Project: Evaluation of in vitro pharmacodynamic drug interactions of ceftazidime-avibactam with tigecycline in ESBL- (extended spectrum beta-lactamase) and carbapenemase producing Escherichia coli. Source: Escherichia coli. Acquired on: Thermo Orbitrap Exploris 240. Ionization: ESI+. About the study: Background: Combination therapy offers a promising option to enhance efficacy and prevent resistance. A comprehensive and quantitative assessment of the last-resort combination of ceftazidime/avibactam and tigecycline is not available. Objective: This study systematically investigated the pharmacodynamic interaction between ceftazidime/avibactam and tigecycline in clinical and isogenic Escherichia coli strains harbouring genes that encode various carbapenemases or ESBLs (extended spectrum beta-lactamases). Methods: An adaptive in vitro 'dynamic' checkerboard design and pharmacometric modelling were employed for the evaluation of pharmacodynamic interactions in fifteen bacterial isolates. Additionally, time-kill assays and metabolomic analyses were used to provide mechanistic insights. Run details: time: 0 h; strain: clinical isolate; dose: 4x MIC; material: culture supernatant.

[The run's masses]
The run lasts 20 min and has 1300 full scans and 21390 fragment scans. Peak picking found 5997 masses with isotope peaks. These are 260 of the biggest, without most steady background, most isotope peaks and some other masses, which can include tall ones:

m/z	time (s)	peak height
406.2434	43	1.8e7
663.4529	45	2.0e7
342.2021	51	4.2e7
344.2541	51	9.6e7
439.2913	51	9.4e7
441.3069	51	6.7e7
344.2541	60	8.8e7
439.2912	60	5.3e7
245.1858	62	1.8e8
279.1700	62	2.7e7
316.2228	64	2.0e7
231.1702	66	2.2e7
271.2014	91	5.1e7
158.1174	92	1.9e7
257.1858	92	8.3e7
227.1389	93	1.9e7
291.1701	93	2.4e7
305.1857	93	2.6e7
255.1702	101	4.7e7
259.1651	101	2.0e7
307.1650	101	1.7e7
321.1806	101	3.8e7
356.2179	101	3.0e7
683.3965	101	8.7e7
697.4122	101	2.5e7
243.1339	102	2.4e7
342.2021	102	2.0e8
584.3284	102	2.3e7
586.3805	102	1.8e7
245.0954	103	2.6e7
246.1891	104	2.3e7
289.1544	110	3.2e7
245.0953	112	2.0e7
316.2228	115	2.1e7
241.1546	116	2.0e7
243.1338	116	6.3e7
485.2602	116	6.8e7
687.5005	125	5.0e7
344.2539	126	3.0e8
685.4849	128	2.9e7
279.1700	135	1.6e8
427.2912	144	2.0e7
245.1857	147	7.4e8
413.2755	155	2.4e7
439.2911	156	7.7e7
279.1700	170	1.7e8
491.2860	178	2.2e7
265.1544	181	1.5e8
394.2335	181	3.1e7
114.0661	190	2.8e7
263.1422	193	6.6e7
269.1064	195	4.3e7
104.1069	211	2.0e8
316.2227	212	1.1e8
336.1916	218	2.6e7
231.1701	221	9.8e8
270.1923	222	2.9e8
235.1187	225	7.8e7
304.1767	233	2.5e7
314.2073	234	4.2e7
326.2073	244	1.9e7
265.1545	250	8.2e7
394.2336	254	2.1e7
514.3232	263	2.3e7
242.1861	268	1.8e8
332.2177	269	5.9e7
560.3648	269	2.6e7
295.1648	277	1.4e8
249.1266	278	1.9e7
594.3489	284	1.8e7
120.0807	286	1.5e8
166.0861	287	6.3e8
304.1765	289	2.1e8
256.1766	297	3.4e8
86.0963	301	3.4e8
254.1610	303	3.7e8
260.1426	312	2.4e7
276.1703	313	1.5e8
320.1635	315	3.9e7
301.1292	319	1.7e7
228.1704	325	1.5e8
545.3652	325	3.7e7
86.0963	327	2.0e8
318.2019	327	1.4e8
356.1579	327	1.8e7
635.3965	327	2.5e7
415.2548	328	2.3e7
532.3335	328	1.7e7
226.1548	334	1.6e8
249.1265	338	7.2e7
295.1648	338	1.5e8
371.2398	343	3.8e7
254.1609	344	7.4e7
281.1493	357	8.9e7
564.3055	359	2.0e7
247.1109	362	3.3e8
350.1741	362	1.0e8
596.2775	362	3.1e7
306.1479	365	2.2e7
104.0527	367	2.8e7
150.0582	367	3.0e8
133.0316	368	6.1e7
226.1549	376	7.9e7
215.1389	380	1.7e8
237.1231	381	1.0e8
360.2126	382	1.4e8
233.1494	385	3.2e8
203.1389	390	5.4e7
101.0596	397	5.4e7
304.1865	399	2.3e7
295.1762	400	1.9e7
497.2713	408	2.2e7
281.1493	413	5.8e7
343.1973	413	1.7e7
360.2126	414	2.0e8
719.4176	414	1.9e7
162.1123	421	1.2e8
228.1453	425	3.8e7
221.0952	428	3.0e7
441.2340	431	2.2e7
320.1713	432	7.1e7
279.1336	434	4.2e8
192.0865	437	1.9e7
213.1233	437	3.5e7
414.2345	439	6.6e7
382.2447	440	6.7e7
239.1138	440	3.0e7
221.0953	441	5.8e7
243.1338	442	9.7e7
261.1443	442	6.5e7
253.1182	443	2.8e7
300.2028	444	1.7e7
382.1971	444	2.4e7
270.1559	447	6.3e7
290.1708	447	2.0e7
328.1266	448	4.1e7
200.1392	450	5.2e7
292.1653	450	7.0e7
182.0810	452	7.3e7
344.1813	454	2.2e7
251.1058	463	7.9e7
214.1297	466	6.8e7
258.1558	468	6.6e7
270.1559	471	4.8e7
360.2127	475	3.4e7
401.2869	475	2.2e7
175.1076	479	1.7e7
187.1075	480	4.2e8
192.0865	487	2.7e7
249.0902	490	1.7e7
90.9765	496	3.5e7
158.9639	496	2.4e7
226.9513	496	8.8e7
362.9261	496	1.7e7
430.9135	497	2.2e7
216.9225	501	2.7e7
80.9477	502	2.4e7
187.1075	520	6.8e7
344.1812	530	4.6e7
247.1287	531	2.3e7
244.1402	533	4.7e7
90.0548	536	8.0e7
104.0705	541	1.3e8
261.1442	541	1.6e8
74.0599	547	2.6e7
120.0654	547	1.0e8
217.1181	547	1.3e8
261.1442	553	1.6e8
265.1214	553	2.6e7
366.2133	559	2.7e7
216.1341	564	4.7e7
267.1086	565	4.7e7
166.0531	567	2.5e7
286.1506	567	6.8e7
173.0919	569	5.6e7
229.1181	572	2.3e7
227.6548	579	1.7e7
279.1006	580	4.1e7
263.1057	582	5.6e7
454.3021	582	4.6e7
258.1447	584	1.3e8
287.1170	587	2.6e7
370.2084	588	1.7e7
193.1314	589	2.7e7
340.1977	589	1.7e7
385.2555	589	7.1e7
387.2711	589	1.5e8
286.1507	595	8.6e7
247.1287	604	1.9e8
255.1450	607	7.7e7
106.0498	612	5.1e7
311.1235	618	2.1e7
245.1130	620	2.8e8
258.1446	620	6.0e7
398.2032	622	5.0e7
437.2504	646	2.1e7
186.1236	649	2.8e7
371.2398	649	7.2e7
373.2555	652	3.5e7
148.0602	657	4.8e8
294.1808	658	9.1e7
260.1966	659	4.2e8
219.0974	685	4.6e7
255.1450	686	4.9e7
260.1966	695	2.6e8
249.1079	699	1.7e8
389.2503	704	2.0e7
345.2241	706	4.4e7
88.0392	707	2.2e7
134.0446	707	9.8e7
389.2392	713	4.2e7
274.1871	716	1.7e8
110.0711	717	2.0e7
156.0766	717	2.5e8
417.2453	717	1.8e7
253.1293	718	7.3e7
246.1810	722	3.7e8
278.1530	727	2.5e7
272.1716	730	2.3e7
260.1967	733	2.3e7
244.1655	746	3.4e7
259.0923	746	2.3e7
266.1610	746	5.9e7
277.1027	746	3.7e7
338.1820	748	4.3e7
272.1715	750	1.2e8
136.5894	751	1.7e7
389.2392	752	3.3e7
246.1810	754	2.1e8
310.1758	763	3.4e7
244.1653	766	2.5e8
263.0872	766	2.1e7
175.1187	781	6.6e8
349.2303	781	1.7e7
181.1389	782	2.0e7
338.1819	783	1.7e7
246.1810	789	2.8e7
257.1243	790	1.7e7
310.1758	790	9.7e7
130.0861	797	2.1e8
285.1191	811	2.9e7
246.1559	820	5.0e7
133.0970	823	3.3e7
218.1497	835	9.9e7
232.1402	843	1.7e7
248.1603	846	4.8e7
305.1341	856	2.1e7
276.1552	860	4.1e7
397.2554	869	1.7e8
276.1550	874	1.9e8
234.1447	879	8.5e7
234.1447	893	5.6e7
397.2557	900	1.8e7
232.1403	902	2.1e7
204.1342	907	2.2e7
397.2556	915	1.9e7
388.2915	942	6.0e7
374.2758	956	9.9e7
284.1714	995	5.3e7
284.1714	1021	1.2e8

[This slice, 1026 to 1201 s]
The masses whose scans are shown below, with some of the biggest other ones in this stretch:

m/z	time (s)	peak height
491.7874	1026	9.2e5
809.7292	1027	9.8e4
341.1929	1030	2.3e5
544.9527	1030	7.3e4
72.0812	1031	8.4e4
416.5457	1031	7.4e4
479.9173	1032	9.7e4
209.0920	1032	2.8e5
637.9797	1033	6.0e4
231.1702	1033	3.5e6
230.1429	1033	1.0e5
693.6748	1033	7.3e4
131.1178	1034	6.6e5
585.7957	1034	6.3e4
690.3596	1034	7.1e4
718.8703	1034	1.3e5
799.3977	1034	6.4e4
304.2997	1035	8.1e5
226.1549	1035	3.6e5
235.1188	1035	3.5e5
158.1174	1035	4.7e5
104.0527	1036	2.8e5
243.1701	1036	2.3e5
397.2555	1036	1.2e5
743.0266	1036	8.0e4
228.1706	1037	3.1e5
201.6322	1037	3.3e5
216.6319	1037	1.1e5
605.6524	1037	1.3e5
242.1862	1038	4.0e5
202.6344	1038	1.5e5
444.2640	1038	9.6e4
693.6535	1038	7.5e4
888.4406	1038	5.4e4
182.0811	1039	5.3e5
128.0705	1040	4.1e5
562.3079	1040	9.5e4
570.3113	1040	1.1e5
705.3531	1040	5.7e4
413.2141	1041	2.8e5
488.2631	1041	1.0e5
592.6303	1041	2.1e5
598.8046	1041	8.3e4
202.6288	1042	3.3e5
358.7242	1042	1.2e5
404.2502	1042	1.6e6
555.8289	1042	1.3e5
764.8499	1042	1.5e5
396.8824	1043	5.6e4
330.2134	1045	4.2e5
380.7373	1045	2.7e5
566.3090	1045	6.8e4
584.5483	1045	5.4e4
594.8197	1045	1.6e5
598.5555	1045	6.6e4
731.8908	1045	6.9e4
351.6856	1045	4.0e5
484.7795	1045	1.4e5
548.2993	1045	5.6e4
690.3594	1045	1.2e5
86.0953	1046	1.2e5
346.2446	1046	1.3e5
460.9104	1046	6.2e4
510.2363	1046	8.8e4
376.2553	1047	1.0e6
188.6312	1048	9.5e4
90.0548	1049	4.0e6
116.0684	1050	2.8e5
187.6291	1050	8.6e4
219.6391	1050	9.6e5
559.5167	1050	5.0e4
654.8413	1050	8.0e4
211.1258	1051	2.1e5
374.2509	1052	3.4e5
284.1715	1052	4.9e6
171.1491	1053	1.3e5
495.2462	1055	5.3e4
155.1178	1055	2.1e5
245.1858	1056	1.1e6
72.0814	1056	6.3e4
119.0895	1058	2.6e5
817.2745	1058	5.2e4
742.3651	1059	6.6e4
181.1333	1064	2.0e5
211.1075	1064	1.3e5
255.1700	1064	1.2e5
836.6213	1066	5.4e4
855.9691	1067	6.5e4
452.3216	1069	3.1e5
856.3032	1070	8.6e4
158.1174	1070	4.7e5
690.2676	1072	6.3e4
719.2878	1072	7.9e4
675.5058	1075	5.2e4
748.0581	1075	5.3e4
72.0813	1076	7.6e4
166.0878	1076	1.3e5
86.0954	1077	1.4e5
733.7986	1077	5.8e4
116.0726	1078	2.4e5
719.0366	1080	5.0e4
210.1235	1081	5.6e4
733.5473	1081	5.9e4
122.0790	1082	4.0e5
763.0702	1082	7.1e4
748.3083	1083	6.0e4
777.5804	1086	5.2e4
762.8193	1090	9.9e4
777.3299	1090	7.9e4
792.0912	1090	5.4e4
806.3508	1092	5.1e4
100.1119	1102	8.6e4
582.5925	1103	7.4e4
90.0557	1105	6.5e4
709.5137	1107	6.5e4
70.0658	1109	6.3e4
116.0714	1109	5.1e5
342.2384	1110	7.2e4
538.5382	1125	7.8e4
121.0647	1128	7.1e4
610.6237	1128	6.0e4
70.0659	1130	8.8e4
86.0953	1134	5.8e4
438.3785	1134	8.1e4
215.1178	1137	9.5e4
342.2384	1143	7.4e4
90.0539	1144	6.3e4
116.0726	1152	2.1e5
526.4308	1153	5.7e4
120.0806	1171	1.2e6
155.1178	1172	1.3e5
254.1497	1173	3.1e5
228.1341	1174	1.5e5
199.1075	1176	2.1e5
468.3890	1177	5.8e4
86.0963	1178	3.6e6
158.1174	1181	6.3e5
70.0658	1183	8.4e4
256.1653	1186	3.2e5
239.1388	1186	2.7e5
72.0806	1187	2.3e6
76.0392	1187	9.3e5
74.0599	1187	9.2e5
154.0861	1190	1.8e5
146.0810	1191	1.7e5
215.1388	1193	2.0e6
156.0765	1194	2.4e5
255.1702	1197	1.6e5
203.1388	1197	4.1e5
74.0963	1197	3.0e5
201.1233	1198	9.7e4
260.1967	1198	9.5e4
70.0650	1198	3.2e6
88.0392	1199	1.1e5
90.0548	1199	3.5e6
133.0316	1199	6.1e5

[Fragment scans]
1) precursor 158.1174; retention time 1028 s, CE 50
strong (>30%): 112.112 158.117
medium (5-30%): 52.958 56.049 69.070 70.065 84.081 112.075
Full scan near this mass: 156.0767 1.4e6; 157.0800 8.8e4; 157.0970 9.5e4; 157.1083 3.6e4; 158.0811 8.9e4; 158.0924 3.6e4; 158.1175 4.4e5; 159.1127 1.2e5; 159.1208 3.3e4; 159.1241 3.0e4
Ion C8H16NO2+, likely [M+H]+ of C8H15NO2; structure open.
Candidates for C8H15NO2 [M+H]+, with the chance of each:
- 2-(ethenylamino)-4-methylpentanoic acid, C=CNC(CC(C)C)C(=O)O (18%)
- 2-methyl-4-(2-methylpropyl)-1,3-oxazolidin-5-one, CC(C)CC1NC(C)OC1=O (9%)
- 2-(pentylideneamino)propanoic acid, CCCCC=NC(C)C(=O)O (6%)
- C=CNC(C(=O)O)C(C)CC (in silico) (5%)
- something else (62%)

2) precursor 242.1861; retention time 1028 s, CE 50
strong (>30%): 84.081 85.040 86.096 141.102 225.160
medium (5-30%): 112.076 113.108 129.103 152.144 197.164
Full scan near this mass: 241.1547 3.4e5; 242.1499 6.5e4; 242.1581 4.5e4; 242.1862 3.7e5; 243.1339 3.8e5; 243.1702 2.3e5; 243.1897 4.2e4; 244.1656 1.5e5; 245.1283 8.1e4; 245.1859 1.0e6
Ion C12H24N3O2+, likely [M+H]+ of C12H23N3O2; structure open.
Candidates for C12H23N3O2 [M+H]+, with the chance of each:
- 3-(4-aminobutyl)-6-(2-methylpropyl)piperazine-2,5-dione, CC(C)CC1NC(=O)C(CCCCN)NC1=O (29%)
- 3-(4-aminobutyl)-6-[(2S)-butan-2-yl]piperazine-2,5-dione, CCC(C)C1NC(=O)C(CCCCN)NC1=O (in silico) (10%)
- something else (61%)

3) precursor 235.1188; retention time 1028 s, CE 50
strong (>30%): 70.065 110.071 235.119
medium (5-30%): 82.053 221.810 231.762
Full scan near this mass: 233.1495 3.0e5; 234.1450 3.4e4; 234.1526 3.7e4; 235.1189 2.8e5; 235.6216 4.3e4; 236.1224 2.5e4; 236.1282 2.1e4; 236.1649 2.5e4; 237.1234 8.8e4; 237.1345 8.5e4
C11H14N4O2, seen as [M+H]+; assigned to Cyclo(his-pro), O=C1C(Cc2cnc[nH]2)N=C(O)C2CCCN12.
Candidates for C11H14N4O2 [M+H]+, with the chance of each:
- Cyclo(his-pro), O=C1C(Cc2cnc[nH]2)N=C(O)C2CCCN12 (96%)
- something else (4%)

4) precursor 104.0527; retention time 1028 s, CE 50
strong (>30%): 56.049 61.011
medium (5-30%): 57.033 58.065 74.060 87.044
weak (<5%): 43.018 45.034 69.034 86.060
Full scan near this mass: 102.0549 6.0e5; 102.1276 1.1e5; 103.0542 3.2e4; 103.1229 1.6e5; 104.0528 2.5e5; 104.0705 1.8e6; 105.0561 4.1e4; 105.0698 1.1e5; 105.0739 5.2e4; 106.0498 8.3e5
Losses from the precursor: CH4S to 56.049. Low-mass fragments fit 58.065 C3H8N+, 56.049 C3H6N+. The spectrum may be mixed.

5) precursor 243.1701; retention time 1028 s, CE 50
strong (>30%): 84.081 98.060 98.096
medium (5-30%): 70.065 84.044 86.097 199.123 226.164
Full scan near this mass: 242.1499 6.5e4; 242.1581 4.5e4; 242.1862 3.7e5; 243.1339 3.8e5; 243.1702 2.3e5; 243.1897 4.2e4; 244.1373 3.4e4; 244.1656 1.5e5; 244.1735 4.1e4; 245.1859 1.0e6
The ion is C12H23N2O3+.

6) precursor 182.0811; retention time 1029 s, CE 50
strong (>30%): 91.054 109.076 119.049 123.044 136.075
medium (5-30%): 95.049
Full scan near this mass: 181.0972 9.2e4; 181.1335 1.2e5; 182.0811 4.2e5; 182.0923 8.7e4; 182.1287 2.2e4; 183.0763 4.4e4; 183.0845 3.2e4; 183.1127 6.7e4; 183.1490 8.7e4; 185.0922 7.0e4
C9H11NO3, seen as [M+H]+. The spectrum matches Tyrosine, NC(Cc1ccc(O)cc1)C(=O)O (MSI level 2).

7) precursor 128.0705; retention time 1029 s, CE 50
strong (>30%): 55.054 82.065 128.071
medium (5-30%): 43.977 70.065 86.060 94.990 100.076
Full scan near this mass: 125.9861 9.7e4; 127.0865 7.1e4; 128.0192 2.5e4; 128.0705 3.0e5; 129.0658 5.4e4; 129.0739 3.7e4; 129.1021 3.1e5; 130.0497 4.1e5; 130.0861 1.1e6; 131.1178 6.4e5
The ion is C6H10NO2+.

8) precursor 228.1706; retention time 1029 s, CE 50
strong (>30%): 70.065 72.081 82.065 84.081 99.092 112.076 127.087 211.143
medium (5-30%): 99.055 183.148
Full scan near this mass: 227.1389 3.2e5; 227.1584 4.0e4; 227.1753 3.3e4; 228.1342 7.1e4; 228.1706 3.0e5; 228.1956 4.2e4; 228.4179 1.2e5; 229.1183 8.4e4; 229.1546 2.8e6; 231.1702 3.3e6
The ion is C11H22N3O2+.

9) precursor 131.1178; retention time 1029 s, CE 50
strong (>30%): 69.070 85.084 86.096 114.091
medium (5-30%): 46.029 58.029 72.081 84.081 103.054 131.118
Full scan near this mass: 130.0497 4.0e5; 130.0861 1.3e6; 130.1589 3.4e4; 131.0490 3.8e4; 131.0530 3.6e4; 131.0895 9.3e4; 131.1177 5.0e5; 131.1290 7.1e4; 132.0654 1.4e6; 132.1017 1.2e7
Ion C6H15N2O+, likely [M+H]+ of C6H14N2O; structure open.
Candidates for C6H14N2O [M+H]+, with the chance of each:
- N-(5-aminopentyl)formamide, NCCCCCNC=O (45%)
- something else (55%)

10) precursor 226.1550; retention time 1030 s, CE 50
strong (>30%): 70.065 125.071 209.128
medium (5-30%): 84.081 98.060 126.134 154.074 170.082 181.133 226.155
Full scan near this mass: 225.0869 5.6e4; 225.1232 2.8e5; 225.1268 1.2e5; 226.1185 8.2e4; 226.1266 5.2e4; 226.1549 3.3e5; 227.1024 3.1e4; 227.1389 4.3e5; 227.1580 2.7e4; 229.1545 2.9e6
Ion C11H20N3O2+, likely [M+H]+ of C11H19N3O2; structure open.

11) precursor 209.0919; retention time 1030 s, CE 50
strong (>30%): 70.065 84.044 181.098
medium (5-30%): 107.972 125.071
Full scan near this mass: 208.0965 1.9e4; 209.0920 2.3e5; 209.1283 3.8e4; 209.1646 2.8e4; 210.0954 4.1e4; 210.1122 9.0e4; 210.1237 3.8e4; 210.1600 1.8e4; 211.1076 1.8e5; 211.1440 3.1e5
The ion is C10H13N2O3+. Likely class: Carboxylic acids and derivatives.
Candidates, with the chance of each:
- 1,7-diazatricyclo[7.3.0.03,7]dodecane-2,6,8-trione, O=C1C2CCC(=O)N2C(=O)C2CCCN12 as [M+H]+ (21%)
- Cyclo(Pro-Glu), O=C(O)CCC1NC(=O)C2CCCN2C1=O as [M+H-H2O]+ (10%)
- PyroGlu-Pro, O=C1CCC(C(=O)N2CCCC2C(=O)O)N1 as [M+H-H2O]+ (6%)
- something else (63%)

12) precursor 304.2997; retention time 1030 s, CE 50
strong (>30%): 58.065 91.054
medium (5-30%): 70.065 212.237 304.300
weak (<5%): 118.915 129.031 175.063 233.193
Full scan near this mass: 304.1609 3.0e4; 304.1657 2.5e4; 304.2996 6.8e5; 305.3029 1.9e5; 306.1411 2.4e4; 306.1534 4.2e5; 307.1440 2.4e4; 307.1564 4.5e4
The ion is C21H38N+.

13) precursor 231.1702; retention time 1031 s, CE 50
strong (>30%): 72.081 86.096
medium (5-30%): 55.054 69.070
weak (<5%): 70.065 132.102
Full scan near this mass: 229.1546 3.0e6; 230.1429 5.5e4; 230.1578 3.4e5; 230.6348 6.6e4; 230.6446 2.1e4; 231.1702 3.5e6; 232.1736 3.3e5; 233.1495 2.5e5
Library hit: ValylIsoleucine; C11H22N2O3; [M+H]+; CCC(C)C(NC(=O)C(N)C(C)C)C(=O)O. A positional isomer or stereoisomer could give the same spectrum.

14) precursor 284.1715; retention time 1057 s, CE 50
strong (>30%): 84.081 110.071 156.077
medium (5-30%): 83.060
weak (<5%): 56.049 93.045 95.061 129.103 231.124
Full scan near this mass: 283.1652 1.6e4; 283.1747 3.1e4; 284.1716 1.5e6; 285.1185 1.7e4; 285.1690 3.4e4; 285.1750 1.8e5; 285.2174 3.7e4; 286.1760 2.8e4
Likely lysylhistidine, NCCCCC(N)C(=O)NC(Cc1cnc[nH]1)C(=O)O or a close isomer (C12H21N5O3, [M+H]+).

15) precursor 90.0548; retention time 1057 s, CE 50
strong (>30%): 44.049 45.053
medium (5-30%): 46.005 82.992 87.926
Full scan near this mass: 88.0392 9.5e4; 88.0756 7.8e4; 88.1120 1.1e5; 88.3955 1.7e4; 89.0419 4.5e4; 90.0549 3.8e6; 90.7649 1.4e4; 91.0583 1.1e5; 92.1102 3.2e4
Losses from the precursor: CH2O2 to 44.049. Ion C3H8NO2+, likely [M+H]+ of C3H7NO2; structure open. Some main peaks are unassigned, so the spectrum may be mixed.

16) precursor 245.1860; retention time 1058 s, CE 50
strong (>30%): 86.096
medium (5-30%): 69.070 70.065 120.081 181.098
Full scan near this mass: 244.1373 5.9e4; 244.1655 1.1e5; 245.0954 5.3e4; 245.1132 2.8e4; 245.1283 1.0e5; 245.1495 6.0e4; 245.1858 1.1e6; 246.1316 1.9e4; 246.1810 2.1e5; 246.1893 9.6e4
Tentatively H-Leu-Ile-OH, CCC(C)C(NC(=O)C(N)CC(C)C)C(=O)O or a related isomer (C12H24N2O3, [M+H]+). Likely class: Carboxylic acids and derivatives.

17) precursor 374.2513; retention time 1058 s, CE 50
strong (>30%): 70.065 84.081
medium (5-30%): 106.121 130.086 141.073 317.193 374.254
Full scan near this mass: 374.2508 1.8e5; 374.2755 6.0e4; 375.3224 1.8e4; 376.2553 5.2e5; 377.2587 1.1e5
Low-mass fragments fit 130.086 C6H12NO2+, 84.081 C5H10N+, 70.065 C4H8N+. Candidate ion formulas, none certain: C23H36NOS+ 0.25.

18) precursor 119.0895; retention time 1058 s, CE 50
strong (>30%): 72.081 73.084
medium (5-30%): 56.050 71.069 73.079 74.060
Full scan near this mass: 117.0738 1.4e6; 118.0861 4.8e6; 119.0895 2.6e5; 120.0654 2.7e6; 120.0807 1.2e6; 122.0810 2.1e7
Losses from the precursor: CH2O2 to 73.084.

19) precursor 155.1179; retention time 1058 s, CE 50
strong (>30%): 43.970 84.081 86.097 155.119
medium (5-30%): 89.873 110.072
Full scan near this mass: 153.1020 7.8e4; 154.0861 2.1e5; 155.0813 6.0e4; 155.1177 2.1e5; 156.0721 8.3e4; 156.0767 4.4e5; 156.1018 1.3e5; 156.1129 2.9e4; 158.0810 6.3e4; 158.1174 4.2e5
Ion C8H15N2O+, likely [M+H]+ of C8H14N2O; structure open.

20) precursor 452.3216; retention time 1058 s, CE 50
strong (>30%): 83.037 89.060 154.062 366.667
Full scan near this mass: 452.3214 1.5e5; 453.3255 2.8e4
Tentative composition C22H46NO8+. A better scan would help confirm this.

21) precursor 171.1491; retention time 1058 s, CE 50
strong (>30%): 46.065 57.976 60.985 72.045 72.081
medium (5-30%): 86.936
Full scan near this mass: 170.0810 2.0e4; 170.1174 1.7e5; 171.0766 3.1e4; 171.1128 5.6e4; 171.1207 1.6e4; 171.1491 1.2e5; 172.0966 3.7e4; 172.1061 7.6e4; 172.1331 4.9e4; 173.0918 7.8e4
Ion C9H19N2O+, likely [M+H]+ of C9H18N2O; structure open.
Candidates for C9H18N2O [M+H]+, with the chance of each:
- CC(C)C(N)C(=O)N1CCCC1 (14%)
- something else (86%)

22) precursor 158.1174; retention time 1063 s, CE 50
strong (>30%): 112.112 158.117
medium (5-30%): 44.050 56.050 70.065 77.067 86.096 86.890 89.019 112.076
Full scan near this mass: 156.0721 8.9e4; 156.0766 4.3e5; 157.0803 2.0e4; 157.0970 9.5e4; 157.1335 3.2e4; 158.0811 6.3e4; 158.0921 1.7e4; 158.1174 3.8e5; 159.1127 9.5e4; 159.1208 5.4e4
The ion is C8H16NO2+.

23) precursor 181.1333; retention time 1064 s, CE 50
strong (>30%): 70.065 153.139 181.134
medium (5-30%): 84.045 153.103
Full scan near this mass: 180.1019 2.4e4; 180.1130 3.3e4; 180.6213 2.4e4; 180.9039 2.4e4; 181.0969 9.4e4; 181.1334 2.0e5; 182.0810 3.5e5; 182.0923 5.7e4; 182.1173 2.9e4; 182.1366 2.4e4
The ion is C10H17N2O+.

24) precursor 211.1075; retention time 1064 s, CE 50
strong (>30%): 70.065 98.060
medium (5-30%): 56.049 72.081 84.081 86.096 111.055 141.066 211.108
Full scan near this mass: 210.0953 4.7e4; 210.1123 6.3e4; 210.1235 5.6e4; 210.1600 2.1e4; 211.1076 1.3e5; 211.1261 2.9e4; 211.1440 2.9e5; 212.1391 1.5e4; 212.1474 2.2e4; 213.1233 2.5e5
The ion is C10H15N2O3+.

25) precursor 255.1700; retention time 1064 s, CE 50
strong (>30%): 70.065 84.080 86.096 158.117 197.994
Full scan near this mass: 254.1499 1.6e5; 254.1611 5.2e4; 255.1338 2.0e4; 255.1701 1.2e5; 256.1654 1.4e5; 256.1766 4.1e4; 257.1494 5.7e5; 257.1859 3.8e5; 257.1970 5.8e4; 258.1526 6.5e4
Ion C13H23N2O3+, likely [M+H]+ of C13H22N2O3; structure open.
Candidates for C13H22N2O3 [M+H]+, with the chance of each:
- ethyl 3-methyl-2-(pyrrolidine-2-carbonylamino)pent-4-enoate, C=CC(C)C(NC(=O)C1CCCN1)C(=O)OCC (15%)
- something else (85%)

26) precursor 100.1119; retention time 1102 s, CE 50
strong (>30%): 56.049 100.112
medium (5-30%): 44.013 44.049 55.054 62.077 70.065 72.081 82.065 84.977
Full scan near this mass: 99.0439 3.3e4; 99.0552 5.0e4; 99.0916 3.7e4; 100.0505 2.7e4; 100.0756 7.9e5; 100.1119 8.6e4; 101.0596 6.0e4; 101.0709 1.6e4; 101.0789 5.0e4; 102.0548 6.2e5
Ion C6H14N+, likely [M+H]+ of C6H13N; structure open.
Candidates for C6H13N [M+H]+, with the chance of each:
- Cyclohexylamine, NC1CCCCC1 (20%)
- 4-Methylpiperidine, CC1CCNCC1 (8%)
- Hexamethyleneimine, C1CCCNCC1 (3%)
- something else (69%)

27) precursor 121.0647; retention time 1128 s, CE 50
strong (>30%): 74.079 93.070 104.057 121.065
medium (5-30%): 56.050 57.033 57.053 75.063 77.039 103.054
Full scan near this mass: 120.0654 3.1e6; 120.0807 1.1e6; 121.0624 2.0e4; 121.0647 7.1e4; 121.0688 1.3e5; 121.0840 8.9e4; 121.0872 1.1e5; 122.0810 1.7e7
Losses from the precursor: CO to 93.070. Low-mass fragments fit 103.054 C8H7+, 93.070 C7H9+, 77.039 C6H5+. The spectrum may be mixed.

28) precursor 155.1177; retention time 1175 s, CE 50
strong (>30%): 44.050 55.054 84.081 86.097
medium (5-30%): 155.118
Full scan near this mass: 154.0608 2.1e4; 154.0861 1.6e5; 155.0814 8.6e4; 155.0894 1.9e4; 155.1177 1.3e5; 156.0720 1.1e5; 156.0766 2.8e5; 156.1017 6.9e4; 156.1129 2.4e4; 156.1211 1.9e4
The ion is C8H15N2O+.

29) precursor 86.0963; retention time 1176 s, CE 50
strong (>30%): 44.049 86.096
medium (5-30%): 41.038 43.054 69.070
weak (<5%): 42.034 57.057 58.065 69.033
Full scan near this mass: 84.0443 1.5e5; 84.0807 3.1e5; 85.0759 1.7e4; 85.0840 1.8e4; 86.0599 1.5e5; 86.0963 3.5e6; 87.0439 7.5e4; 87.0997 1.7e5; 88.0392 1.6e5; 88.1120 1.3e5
The ion is C5H12N+. May be an in-source fragment.

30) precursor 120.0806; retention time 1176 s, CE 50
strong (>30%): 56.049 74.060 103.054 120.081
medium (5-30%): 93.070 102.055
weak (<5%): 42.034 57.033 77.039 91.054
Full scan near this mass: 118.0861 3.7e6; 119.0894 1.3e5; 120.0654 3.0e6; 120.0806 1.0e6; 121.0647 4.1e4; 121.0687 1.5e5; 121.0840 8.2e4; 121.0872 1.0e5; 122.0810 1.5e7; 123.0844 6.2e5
The ion is C8H10N+. May be an in-source fragment.

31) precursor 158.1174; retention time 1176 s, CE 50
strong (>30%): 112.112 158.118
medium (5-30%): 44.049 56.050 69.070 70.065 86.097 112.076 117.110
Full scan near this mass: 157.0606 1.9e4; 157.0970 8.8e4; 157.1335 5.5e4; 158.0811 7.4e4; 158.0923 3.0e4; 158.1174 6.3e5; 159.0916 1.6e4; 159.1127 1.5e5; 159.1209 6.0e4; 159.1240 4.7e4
Ion C8H16NO2+, likely [M+H]+ of C8H15NO2; structure open.
Candidates for C8H15NO2 [M+H]+, with the chance of each:
- 2-(ethenylamino)-4-methylpentanoic acid, C=CNC(CC(C)C)C(=O)O (19%)
- 2-methyl-4-(2-methylpropyl)-1,3-oxazolidin-5-one, CC(C)CC1NC(C)OC1=O (9%)
- 2-(pentylideneamino)propanoic acid, CCCCC=NC(C)C(=O)O (6%)
- C=CNC(C(=O)O)C(C)CC (in silico) (5%)
- something else (61%)

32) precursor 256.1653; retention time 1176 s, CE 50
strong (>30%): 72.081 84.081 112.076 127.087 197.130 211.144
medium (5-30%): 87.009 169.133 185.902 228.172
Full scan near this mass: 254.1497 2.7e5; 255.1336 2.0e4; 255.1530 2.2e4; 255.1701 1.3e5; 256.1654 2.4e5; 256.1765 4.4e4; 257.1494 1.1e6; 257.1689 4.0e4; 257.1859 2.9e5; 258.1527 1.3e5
The ion is C12H22N3O3+.

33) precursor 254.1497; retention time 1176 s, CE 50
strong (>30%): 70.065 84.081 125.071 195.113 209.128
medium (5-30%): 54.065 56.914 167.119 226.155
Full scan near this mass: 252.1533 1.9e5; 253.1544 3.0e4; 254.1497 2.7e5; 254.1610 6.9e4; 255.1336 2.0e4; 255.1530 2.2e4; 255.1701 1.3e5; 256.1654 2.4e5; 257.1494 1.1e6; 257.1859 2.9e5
The ion is C12H20N3O3+.

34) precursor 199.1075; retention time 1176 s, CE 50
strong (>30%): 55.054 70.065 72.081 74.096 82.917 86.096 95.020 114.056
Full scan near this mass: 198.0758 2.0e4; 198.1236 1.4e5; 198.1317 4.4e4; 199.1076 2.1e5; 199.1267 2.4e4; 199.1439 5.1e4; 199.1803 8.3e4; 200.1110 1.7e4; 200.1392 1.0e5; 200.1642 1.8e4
The ion is C9H15N2O3+.

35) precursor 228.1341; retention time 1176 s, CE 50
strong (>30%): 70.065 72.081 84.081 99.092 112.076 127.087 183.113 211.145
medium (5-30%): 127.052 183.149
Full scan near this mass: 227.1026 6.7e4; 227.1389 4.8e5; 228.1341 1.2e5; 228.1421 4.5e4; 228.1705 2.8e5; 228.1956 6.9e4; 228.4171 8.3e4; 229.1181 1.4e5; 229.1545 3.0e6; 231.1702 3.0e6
The ion is C10H18N3O3+. Another ion of the same compound would help confirm this.

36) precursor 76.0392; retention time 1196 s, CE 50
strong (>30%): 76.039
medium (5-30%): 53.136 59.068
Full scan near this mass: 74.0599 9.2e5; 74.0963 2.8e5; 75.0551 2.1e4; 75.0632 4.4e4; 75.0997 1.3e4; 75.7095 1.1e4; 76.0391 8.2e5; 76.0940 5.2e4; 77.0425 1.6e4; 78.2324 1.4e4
Tentative composition C2H6NO2+. A better scan would help confirm this.

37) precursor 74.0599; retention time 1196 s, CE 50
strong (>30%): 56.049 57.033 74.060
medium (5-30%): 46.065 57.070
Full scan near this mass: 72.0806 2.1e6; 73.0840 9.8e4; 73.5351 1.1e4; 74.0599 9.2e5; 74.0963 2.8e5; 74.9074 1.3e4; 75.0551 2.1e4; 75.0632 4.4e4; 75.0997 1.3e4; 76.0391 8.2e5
Losses from the precursor: NH3 to 57.033, H2O to 56.049, CO to 46.065. Ion C3H8NO+, likely [M+H]+ of C3H7NO; structure open.
Candidates for C3H7NO [M+H]+, with the chance of each:
- Aminoacetone, CC(=O)CN (39%)
- Propanamide, CCC(N)=O (9%)
- 2-aminoprop-2-en-1-ol, C=C(N)CO (3%)
- something else (49%)

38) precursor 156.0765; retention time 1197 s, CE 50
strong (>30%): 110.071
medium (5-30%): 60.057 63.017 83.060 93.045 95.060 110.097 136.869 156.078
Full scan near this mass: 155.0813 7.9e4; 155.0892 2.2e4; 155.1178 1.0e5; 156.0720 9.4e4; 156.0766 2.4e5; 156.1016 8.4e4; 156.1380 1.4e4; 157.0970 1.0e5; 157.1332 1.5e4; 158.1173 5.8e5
Losses from the precursor: CH2O2 to 110.071. Likely histidine, NC(Cc1c[nH]cn1)C(=O)O (C6H9N3O2, [M+H]+). Likely class: Carboxylic acids and derivatives.
Candidates for C6H9N3O2 [M+H]+, with the chance of each:
- histidine, NC(Cc1c[nH]cn1)C(=O)O (88%)
- something else (12%)

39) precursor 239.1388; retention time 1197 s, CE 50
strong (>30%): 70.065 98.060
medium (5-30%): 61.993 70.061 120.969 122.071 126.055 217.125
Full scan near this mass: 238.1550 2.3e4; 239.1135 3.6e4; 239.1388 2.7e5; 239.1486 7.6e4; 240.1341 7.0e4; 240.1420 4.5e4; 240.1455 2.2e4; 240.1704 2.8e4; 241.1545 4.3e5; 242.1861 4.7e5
Tentative composition C12H19N2O3+.
Candidates for C12H18N2O3 [M+H]+, with the chance of each:
- O=C1CCCN1CC(=O)N1CC(O)(C2CC2)C1 (14%)
- something else (86%)

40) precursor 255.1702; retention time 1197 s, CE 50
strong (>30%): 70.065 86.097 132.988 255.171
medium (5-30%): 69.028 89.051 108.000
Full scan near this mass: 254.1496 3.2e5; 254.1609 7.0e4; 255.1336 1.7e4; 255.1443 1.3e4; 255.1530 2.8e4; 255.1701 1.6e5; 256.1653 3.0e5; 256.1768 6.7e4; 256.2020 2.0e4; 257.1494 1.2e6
Tentative composition C13H23N2O3+.

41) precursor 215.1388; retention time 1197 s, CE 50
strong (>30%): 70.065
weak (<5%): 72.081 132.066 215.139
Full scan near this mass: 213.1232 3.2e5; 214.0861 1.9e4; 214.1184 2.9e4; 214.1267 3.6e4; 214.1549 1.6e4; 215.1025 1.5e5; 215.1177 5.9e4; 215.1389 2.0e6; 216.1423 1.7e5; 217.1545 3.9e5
Likely H-Pro-Val-OH, CC(C)C(NC(=O)C1CCCN1)C(=O)O or a close isomer (C10H18N2O3, [M+H]+).

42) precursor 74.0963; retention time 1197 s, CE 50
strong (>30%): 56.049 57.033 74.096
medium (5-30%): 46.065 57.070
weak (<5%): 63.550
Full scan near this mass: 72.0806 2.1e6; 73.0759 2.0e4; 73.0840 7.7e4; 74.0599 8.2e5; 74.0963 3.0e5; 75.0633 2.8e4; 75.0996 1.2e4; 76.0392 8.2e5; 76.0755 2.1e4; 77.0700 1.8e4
Ion C4H12N+, likely [M+H]+ of C4H11N; structure open. The spectrum may be mixed.

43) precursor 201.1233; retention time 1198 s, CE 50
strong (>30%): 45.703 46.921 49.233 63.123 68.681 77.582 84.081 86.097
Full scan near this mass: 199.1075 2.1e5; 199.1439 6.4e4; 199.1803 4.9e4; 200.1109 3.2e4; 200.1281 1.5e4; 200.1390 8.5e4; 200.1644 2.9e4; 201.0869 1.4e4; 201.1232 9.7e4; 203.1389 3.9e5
Tentative composition C9H17N2O3+. Some main peaks are unassigned, so the spectrum may be mixed.

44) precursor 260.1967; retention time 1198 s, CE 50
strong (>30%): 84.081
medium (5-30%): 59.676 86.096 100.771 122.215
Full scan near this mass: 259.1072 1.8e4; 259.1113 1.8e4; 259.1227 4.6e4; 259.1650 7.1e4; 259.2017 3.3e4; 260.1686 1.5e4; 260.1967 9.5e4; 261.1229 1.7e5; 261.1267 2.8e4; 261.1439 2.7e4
Ion C12H26N3O3+, likely [M+H]+ of C12H25N3O3; structure open. Likely class: Carboxylic acids and derivatives.

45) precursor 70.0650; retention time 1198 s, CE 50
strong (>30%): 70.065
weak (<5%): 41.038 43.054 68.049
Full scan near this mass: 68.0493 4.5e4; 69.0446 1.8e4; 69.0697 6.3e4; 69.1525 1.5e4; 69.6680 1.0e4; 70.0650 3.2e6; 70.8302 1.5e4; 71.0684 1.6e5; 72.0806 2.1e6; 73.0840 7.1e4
Losses from the precursor: HCN to 43.054. The ion is C4H8N+.

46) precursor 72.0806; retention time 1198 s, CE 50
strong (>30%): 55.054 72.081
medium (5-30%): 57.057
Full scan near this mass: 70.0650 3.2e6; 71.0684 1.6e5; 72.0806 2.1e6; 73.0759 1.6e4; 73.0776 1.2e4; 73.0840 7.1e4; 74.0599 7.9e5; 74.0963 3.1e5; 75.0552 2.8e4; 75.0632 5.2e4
Losses from the precursor: NH3 to 55.054. The ion is C4H10N+. May be an in-source fragment.

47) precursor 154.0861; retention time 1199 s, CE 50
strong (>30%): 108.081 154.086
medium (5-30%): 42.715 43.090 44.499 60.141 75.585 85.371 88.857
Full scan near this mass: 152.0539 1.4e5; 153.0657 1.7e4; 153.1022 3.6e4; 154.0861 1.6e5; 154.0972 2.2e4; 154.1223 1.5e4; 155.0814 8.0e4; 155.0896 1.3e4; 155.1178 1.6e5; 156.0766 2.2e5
Losses from the precursor: CH2O2 to 108.081. The ion is C8H12NO2+. A better scan would help confirm this.

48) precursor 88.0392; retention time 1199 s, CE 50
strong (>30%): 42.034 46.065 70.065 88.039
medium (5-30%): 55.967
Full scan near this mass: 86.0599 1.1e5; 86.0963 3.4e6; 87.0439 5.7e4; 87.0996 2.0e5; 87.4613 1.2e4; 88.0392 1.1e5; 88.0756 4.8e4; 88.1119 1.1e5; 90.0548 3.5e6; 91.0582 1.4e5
Losses from the precursor: CH2O2 to 42.034. Ion C3H6NO2+, likely [M+H]+ of C3H5NO2; structure open. The spectrum may be mixed.

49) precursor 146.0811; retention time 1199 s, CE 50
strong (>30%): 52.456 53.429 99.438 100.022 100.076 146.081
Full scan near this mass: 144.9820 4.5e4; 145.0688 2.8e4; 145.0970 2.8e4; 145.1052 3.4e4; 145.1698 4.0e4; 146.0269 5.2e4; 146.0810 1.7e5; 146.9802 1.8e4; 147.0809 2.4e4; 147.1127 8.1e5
Losses from the precursor: CH2O2 to 100.076. The ion is C6H12NO3+. A better scan would help confirm this. Some main peaks are unassigned, so the spectrum may be mixed.

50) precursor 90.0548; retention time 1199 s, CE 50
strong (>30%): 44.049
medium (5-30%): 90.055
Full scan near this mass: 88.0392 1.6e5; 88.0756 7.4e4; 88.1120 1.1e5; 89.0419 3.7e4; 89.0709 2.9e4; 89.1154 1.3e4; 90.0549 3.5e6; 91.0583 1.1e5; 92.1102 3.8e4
Losses from the precursor: CH2O2 to 44.049. [M+H]+ of C3H7NO2; best candidate, uncertain: Alanine, CC(N)C(=O)O.
Candidates for C3H7NO2 [M+H]+, with the chance of each:
- Alanine, CC(N)C(=O)O (51%)
- Sarcosine, CNCC(=O)O (13%)
- something else (36%)

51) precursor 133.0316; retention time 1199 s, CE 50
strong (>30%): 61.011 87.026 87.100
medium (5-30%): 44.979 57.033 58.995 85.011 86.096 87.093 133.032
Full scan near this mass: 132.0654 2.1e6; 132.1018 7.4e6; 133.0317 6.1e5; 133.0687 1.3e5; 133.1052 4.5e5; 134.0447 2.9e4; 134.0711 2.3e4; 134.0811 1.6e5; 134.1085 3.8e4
Losses from the precursor: CH2O2 to 87.026. Ion C5H9O2S+, likely [M+H]+ of C5H8O2S; structure open. The spectrum may be mixed.
Candidates for C5H8O2S [M+H]+, with the chance of each:
- 3-methylsulfanyloxolan-2-one, CSC1CCOC1=O (19%)
- something else (81%)

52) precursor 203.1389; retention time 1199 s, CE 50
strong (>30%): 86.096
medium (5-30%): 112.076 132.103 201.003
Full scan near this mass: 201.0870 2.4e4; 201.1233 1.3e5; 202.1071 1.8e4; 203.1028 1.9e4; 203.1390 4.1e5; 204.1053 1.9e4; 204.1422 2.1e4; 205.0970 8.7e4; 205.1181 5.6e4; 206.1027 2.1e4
Losses from the precursor: C3H9NO2 to 112.076. Ion C9H19N2O3+, likely [M+H]+ of C9H18N2O3; structure open. Likely class: Carboxylic acids and derivatives.

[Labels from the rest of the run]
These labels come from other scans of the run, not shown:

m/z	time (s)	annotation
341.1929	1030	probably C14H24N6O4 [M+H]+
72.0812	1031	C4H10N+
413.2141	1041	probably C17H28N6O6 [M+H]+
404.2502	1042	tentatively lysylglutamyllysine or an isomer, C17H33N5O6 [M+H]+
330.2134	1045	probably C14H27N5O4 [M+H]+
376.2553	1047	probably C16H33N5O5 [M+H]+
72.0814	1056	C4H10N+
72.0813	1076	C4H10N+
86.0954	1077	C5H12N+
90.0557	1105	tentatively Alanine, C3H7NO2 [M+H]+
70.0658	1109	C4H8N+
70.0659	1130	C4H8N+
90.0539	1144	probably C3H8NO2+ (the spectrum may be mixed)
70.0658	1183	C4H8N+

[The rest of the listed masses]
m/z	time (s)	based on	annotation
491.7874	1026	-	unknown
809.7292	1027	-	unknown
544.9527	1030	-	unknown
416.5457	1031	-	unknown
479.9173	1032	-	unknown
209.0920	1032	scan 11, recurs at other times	C10H13N2O3+ (perhaps background, or a peak's tail)
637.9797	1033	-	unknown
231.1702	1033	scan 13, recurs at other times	putatively ValylIsoleucine or an isomer, C11H22N2O3 [M+H]+ (perhaps background, or a peak's tail)
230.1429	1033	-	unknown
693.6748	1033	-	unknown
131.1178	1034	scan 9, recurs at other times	probably C6H14N2O [M+H]+ (perhaps background, or a peak's tail)
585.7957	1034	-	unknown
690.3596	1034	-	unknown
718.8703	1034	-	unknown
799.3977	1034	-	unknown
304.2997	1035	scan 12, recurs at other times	C21H38N+ (perhaps background, or a peak's tail)
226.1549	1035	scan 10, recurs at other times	probably C11H19N3O2 [M+H]+ (perhaps background, or a peak's tail)
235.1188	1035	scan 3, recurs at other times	Cyclo(his-pro), C11H14N4O2 [M+H]+ (perhaps background, or a peak's tail)
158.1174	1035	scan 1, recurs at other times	probably C8H15NO2 [M+H]+ (perhaps background, or a peak's tail)
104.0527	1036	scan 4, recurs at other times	unknown (perhaps background, or a peak's tail)
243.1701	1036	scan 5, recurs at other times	C12H23N2O3+ (perhaps background, or a peak's tail)
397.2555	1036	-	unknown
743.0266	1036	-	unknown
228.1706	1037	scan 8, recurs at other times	C11H22N3O2+ (perhaps background, or a peak's tail)
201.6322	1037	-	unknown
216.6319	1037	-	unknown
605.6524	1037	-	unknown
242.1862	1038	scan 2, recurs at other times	probably C12H23N3O2 [M+H]+ (perhaps background, or a peak's tail)
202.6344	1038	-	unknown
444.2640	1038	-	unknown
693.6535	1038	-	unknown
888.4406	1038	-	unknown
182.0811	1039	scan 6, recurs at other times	putatively Tyrosine, C9H11NO3 [M+H]+ (perhaps background, or a peak's tail)
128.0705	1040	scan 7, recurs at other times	C6H10NO2+ (perhaps background, or a peak's tail)
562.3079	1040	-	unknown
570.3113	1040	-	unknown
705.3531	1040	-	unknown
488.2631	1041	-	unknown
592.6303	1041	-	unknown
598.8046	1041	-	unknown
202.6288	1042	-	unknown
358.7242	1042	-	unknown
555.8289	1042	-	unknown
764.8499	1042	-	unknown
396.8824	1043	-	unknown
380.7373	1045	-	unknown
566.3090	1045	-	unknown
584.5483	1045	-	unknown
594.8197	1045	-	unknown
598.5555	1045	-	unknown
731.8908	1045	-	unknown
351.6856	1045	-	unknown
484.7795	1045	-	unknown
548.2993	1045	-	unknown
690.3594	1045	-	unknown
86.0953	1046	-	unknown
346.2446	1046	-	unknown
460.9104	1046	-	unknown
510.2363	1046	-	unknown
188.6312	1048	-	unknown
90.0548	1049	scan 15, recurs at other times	probably C3H7NO2 [M+H]+ (the spectrum may be mixed) (perhaps background, or a peak's tail)
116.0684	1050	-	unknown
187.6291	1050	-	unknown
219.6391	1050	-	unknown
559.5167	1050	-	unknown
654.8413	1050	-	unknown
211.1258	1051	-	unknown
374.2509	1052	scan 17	unknown
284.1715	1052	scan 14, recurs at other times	likely lysylhistidine or an isomer, C12H21N5O3 [M+H]+ (perhaps background, or a peak's tail)
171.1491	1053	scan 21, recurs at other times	probably C9H18N2O [M+H]+ (perhaps background, or a peak's tail)
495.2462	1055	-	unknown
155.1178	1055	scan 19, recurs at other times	probably C8H14N2O [M+H]+ (perhaps background, or a peak's tail)
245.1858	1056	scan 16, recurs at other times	tentatively H-Leu-Ile-OH or an isomer, C12H24N2O3 [M+H]+ (perhaps background, or a peak's tail)
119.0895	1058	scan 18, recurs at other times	unknown (perhaps background, or a peak's tail)
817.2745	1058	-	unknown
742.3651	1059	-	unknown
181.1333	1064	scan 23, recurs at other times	C10H17N2O+ (perhaps background, or a peak's tail)
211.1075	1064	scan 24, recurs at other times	C10H15N2O3+ (perhaps background, or a peak's tail)
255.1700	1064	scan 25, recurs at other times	probably C13H22N2O3 [M+H]+ (perhaps background, or a peak's tail)
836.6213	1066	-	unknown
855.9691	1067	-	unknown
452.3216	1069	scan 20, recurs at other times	tentatively C22H46NO8+ (perhaps background, or a peak's tail)
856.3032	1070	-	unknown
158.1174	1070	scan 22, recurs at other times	C8H16NO2+ (perhaps background, or a peak's tail)
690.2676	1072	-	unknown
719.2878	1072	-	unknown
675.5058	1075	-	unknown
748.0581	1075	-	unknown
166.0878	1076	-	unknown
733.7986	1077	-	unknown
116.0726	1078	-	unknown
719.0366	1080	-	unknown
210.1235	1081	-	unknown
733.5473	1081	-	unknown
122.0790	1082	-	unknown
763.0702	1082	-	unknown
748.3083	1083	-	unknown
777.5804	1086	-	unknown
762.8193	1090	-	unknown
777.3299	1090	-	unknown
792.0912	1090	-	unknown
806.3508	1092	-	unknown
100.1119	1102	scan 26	probably C6H13N [M+H]+
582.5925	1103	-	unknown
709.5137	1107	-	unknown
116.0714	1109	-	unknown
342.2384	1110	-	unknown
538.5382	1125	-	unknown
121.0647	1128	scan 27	unknown
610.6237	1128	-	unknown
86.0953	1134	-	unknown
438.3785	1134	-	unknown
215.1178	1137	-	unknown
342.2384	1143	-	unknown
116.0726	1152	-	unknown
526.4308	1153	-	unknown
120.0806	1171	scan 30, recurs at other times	C8H10N+ (perhaps background, or a peak's tail)
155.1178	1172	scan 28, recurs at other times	C8H15N2O+ (perhaps background, or a peak's tail)
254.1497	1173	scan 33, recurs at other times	C12H20N3O3+ (perhaps background, or a peak's tail)
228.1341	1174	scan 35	probably C10H18N3O3+
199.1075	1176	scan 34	C9H15N2O3+
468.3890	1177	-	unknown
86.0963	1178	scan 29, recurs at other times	C5H12N+ (perhaps background, or a peak's tail)
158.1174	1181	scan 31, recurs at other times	probably C8H15NO2 [M+H]+ (perhaps background, or a peak's tail)
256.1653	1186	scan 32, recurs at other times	C12H22N3O3+ (perhaps background, or a peak's tail)
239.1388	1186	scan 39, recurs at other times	tentatively C12H19N2O3+ (perhaps background, or a peak's tail)
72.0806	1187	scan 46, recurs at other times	C4H10N+ (perhaps background, or a peak's tail)
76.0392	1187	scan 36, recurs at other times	tentatively C2H6NO2+ (perhaps background, or a peak's tail)
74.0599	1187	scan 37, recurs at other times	probably C3H7NO [M+H]+ (perhaps background, or a peak's tail)
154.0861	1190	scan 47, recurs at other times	probably C8H12NO2+ (perhaps background, or a peak's tail)
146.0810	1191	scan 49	probably C6H12NO3+ (the spectrum may be mixed)
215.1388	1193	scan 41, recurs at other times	likely H-Pro-Val-OH or an isomer, C10H18N2O3 [M+H]+ (perhaps background, or a peak's tail)
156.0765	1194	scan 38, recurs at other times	likely histidine, C6H9N3O2 [M+H]+ (perhaps background, or a peak's tail)
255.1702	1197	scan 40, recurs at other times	tentatively C13H23N2O3+ (perhaps background, or a peak's tail)
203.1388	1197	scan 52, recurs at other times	probably C9H18N2O3 [M+H]+ (perhaps background, or a peak's tail)
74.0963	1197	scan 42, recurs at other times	probably C4H11N [M+H]+ (the spectrum may be mixed) (perhaps background, or a peak's tail)
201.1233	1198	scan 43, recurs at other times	tentatively C9H17N2O3+ (the spectrum may be mixed) (perhaps background, or a peak's tail)
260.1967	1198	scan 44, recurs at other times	probably C12H25N3O3 [M+H]+ (perhaps background, or a peak's tail)
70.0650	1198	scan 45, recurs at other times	C4H8N+ (perhaps background, or a peak's tail)
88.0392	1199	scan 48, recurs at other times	probably C3H5NO2 [M+H]+ (the spectrum may be mixed) (perhaps background, or a peak's tail)
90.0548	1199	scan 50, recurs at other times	tentatively Alanine, C3H7NO2 [M+H]+ (perhaps background, or a peak's tail)
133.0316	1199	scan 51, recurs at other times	probably C5H8O2S [M+H]+ (the spectrum may be mixed) (perhaps background, or a peak's tail)